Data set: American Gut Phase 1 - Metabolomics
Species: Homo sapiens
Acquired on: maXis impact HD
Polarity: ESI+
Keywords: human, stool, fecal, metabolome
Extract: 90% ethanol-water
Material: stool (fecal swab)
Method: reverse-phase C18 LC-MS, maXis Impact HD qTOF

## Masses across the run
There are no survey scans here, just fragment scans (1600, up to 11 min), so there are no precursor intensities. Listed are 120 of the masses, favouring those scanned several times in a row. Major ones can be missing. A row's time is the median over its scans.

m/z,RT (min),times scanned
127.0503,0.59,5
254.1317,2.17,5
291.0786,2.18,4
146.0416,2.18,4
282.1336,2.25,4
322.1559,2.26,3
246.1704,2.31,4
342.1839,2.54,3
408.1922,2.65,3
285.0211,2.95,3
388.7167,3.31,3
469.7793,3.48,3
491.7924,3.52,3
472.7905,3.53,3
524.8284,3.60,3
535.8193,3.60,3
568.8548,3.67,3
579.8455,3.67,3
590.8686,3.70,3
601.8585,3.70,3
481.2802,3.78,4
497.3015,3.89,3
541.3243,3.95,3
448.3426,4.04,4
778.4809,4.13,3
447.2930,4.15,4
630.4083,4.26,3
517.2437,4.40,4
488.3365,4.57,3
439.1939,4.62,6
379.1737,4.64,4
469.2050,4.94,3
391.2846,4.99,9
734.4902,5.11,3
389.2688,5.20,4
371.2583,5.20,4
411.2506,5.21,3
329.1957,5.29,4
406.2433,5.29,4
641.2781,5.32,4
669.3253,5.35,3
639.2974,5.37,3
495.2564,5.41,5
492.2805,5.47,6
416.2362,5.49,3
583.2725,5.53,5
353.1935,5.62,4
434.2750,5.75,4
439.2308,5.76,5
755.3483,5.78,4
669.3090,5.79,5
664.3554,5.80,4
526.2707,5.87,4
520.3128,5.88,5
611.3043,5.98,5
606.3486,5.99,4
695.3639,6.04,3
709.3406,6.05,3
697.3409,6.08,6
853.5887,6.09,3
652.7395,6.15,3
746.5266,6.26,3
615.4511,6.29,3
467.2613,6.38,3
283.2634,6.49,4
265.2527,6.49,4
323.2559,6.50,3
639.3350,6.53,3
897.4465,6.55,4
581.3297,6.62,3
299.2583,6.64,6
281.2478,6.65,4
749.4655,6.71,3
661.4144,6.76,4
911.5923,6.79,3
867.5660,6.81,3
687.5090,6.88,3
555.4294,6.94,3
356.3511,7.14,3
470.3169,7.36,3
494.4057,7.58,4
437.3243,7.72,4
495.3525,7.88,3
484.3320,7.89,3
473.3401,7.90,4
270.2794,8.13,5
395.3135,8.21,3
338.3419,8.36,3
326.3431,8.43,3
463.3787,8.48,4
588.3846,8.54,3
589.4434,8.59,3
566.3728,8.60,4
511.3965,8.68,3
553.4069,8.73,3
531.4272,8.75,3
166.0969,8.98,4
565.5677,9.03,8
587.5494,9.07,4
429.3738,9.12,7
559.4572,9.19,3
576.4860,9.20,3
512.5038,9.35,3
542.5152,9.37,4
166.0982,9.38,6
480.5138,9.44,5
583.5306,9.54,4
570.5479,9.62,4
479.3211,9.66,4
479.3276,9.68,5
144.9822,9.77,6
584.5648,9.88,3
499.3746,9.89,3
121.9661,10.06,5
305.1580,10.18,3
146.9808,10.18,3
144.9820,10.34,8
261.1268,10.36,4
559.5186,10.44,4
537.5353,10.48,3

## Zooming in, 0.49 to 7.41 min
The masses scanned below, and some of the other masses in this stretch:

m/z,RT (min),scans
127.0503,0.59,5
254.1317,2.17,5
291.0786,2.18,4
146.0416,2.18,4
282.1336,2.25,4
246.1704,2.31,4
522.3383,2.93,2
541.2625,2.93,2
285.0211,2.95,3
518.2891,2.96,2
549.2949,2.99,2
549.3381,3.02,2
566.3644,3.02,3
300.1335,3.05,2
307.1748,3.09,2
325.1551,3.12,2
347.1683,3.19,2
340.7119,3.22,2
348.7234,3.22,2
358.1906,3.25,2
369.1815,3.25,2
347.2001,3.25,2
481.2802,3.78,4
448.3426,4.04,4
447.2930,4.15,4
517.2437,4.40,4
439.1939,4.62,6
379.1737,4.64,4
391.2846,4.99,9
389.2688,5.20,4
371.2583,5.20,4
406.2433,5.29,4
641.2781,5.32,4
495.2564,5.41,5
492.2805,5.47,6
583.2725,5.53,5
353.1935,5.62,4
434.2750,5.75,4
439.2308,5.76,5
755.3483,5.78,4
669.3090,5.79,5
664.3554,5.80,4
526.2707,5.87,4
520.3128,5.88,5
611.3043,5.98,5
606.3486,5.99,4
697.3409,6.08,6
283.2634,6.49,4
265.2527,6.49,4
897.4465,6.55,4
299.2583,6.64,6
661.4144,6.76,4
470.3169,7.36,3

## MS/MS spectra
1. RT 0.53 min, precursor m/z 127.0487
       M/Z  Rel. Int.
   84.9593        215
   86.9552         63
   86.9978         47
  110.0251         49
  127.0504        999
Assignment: Reads as inorganic or metal-containing ion.

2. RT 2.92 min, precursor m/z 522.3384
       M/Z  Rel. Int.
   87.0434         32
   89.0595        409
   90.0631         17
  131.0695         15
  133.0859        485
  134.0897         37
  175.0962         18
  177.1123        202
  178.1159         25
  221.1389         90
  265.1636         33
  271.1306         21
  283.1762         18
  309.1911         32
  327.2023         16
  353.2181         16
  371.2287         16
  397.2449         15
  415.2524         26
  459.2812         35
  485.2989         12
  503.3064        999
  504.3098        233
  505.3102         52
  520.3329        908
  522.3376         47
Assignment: Small ions: 89.0595 C4H9O2+. Commonly read as 89.0595 (polyethylene glycol unit), though other structures fit. No confident formula. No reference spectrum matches.

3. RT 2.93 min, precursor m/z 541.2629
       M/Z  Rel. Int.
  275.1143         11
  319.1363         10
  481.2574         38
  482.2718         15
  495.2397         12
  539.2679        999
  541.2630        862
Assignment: Best ion formula, uncertain: C22H46KO12+. This ion alone may not settle the call.

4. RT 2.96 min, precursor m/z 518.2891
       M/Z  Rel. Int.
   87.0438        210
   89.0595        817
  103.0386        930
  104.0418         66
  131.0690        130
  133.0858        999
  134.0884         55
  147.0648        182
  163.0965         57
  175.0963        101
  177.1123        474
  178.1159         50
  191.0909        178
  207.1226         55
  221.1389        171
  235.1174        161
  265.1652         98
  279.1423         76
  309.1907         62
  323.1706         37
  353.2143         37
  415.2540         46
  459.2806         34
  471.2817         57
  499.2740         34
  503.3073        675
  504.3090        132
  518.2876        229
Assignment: Small ions: 103.0386 C4H7O3+, 89.0595 C4H9O2+, 87.0438 C4H7O2+. Commonly read as 89.0595 (polyethylene glycol unit), though other structures fit. No confident formula. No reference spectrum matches.

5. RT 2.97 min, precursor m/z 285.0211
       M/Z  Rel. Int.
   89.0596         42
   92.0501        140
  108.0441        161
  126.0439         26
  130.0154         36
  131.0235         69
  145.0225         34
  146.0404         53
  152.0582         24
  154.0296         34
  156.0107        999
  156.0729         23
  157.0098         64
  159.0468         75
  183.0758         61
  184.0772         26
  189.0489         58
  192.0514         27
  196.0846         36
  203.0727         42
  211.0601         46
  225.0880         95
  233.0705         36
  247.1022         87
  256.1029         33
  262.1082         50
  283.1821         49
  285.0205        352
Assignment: [M+H]+ of C10H9ClN4O2S; best candidate, uncertain: Sulfachloropyridazine, Nc1ccc(S(=O)(=O)Nc2ccc(Cl)nn2)cc1.
Annotated peaks: m/z 285.0205 precursor | m/z 189.0489 C10H9N2S+ (HClN2O2 lost) | m/z 156.0107 C6H6NO2S+ | m/z 108.0441 C6H6NO+ | m/z 92.0501 C6H6N+
Candidates for C10H9ClN4O2S [M+H]+, with the chance of each: Sulfachloropyridazine, Nc1ccc(S(=O)(=O)Nc2ccc(Cl)nn2)cc1 0.57 | Sulfaclozine, Nc1ccc(S(=O)(=O)Nc2cncc(Cl)n2)cc1 0.37 | sulfachlorpyrazine, Nc1ccc(S(=O)(=O)Nc2cnc(Cl)cn2)cc1 0.03 | something else 0.03

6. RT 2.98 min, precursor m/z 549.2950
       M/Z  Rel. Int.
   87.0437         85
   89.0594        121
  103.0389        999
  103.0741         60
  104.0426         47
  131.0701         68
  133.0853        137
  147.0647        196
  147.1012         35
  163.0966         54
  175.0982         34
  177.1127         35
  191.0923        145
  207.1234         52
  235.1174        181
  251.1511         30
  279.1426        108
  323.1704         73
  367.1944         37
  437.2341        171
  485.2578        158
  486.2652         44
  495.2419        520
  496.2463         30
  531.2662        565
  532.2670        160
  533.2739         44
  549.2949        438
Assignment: Small ions: 103.0389 C4H7O3+, 89.0594 C4H9O2+, 87.0437 C4H7O2+. No confident formula. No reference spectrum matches.

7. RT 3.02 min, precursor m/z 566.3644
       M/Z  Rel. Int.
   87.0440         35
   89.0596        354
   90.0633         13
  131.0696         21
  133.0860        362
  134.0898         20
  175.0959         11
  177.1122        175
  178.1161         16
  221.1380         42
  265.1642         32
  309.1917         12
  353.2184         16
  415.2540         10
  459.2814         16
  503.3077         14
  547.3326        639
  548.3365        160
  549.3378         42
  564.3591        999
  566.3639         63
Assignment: Small ions: 89.0596 C4H9O2+. Commonly read as 89.0596 (polyethylene glycol unit), though other structures fit. No confident formula. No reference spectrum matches.

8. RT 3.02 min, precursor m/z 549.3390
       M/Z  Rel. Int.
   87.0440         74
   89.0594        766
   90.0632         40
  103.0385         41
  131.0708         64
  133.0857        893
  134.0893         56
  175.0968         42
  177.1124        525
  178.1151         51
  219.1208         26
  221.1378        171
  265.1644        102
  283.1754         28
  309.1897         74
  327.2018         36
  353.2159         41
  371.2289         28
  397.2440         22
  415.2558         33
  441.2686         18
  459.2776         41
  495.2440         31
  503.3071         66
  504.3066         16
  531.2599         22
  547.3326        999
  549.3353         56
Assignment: Small ions: 131.0708 C6H11O3+, 89.0594 C4H9O2+, 87.0440 C4H7O2+. Commonly read as 89.0594 (polyethylene glycol unit), though other structures fit. No confident formula. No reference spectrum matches.

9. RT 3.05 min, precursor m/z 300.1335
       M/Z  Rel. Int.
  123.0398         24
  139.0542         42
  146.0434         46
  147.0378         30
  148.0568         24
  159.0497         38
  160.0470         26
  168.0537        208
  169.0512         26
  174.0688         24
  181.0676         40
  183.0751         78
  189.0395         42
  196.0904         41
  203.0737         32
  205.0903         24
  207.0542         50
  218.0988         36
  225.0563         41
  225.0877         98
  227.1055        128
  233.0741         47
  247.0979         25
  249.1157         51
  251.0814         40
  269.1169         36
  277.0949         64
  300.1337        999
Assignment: Best ion formula, uncertain: C11H19ClN7O+. This scan alone may not settle the call.

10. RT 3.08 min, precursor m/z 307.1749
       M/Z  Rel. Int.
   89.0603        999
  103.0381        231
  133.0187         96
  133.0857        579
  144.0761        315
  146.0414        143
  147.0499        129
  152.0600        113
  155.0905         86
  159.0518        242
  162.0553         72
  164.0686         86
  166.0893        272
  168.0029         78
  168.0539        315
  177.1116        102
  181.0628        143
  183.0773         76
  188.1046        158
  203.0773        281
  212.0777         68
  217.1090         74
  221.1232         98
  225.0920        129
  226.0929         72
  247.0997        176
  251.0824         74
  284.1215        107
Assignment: Small ions: 144.0761 C5H10N3O2+, 103.0381 C4H7O3+, 89.0603 C4H9O2+. Commonly read as 89.0603 (polyethylene glycol unit), though other structures fit. No confident formula. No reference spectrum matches.

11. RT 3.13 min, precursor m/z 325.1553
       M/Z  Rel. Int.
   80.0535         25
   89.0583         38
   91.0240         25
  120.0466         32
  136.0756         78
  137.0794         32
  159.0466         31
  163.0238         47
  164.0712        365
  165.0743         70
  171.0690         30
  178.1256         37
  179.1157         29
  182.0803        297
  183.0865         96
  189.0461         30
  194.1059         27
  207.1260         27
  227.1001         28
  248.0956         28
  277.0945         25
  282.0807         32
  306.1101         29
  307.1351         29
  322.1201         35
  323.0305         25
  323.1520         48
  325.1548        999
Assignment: Best ion formula, uncertain: C19H21N2O3+.
Annotated peaks: m/z 325.1548 precursor | m/z 182.0803 C9H12NO3+ | m/z 164.0712 C9H10NO2+ | m/z 136.0756 C8H10NO+
Candidates for C19H20N2O3 [M+H]+, with the chance of each: CC(NC(=O)C1CC1c1ccccc1)c1cnc2c(c1)OCCO2 0.10 | something else 0.90

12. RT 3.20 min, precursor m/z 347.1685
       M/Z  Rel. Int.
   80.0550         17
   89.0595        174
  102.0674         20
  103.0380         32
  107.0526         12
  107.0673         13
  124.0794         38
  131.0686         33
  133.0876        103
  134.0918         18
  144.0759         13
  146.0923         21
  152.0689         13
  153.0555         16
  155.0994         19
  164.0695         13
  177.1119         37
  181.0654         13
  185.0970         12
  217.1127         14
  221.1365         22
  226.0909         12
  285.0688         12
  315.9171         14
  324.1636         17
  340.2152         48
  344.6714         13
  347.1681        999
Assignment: Small ions: 144.0759 C5H10N3O2+, 103.0380 C4H7O3+, 89.0595 C4H9O2+. Commonly read as 89.0595 (polyethylene glycol unit), though other structures fit. No confident formula. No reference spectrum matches.

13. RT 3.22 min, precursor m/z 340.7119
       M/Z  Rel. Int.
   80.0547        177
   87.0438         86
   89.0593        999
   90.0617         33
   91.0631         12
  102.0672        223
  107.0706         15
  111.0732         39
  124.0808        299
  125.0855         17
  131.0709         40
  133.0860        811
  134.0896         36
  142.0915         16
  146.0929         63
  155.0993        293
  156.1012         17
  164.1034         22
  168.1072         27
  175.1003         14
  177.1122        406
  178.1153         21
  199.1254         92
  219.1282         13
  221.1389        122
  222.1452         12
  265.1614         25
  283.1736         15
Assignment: Small ions: 89.0593 C4H9O2+, 87.0438 C4H7O2+. Commonly read as 89.0593 (polyethylene glycol unit), though other structures fit. No confident formula. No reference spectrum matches.

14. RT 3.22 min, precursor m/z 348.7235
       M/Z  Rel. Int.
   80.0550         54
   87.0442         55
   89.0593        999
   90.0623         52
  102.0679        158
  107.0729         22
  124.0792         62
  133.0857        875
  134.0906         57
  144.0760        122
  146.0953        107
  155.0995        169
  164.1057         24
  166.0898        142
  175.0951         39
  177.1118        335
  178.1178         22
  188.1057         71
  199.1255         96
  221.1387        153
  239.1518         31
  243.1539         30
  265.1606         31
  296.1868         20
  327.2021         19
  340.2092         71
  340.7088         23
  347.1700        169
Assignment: Small ions: 146.0953 C10H12N+, 144.0760 C5H10N3O2+, 89.0593 C4H9O2+, 87.0442 C4H7O2+. Commonly read as 89.0593 (polyethylene glycol unit), though other structures fit. No confident formula. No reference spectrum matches.

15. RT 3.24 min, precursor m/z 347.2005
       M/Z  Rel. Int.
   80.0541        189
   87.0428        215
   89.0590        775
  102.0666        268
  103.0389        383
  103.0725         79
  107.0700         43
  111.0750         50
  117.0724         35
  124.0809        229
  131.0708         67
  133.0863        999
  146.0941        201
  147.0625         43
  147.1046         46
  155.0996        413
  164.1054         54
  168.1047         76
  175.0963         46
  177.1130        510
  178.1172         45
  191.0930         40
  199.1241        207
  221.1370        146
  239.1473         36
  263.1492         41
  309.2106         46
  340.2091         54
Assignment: Probably not a sample metabolite as such: magnesium adduct ion, MgC18H31N2OS+.

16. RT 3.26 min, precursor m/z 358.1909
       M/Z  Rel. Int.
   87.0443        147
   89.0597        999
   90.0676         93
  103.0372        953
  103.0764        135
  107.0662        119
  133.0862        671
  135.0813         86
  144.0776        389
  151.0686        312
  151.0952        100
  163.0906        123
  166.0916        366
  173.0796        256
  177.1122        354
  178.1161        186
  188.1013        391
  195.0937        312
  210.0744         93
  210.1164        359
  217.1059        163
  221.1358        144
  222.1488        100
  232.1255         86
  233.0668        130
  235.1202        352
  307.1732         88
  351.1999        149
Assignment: Small ions: 89.0597 C4H9O2+, 87.0443 C4H7O2+. Commonly read as 89.0597 (polyethylene glycol unit), though other structures fit. No confident formula. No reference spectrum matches.

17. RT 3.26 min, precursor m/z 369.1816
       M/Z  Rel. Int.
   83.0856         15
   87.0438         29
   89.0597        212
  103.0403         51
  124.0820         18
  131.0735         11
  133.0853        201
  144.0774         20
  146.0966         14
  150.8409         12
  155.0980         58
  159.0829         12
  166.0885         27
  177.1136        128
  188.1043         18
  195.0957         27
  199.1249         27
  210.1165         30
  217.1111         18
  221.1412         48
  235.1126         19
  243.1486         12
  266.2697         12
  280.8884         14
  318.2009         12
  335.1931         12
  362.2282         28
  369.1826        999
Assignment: Ion C21H25N2O4+, likely [M+H]+ of C21H24N2O4; structure open. This scan alone may not settle the call.
Annotated peaks: m/z 369.1826 precursor | m/z 243.1486 C15H19N2O+ | m/z 235.1126 C17H15O+ | m/z 146.0966 C10H12N+ | m/z 87.0438 C4H7O2+ | m/z 83.0856 C6H11+

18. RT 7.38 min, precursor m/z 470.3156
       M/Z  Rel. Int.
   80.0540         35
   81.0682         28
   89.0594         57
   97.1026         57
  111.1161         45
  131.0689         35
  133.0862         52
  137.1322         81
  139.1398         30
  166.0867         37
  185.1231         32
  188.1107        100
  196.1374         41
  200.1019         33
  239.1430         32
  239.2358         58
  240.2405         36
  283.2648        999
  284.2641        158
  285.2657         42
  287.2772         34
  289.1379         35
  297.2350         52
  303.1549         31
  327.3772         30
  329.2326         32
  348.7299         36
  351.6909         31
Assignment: Small ions: 137.1322 C10H17+, 89.0594 C4H9O2+. No confident formula. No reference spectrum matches.

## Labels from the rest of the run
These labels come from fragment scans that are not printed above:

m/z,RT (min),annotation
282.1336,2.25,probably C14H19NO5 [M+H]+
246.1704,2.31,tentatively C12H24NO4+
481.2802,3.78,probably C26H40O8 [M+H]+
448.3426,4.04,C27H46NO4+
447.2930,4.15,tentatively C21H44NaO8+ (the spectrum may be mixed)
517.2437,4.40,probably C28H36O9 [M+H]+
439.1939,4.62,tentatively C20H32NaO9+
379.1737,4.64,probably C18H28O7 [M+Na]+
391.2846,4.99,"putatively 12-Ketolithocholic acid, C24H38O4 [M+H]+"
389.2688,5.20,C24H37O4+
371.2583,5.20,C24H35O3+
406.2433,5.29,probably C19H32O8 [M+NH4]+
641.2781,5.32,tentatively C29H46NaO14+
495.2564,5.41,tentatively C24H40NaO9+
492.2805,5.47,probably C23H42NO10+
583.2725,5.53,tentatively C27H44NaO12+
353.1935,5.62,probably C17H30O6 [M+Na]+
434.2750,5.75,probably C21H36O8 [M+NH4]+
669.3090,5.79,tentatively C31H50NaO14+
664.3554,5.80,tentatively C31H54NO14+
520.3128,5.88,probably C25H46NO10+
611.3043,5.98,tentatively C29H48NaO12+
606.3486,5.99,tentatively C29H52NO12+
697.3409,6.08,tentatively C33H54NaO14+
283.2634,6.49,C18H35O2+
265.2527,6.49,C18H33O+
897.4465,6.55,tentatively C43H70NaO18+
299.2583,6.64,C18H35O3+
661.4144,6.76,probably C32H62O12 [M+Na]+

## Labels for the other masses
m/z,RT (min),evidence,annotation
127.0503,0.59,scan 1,probably an inorganic or metal-containing ion
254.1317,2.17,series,"probably an ethoxylated polymer, one of a series with steps of C2H4O"
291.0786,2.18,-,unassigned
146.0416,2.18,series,"probably an ethoxylated polymer, one of a series with steps of C2H4O"
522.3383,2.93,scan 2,unassigned
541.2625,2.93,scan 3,"tentatively C22H46KO12+, in a PEG-type series, so probably a contaminant"
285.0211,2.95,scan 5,"tentatively Sulfachloropyridazine, C10H9ClN4O2S [M+H]+, often an added standard"
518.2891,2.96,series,"probably an ethoxylated polymer, one of a series with steps of C2H4O"
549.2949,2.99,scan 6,unassigned
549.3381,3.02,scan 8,unassigned
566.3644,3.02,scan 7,unassigned
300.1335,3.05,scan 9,tentatively C11H19ClN7O+
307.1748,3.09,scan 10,unassigned
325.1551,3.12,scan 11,tentatively C19H21N2O3+
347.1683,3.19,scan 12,unassigned
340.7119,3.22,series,"probably an ethoxylated polymer, one of a series with steps of C2H4O"
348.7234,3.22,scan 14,unassigned
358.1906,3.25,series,"probably an ethoxylated polymer, one of a series with steps of C2H4O"
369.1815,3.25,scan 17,probably C21H24N2O4 [M+H]+
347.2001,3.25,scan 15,"probably a magnesium adduct ion, in a PEG-type series, so probably a contaminant"
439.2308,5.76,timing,probably [M+Na]+ of the molecule that gives 434.2750 (C21H36O8)
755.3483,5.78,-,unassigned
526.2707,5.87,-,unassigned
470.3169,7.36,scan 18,unassigned

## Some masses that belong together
- At 5.75 min, 2 masses probably come from one molecule, C21H36O8: 434.2750 [M+NH4]+ and 439.2308 [M+Na]+.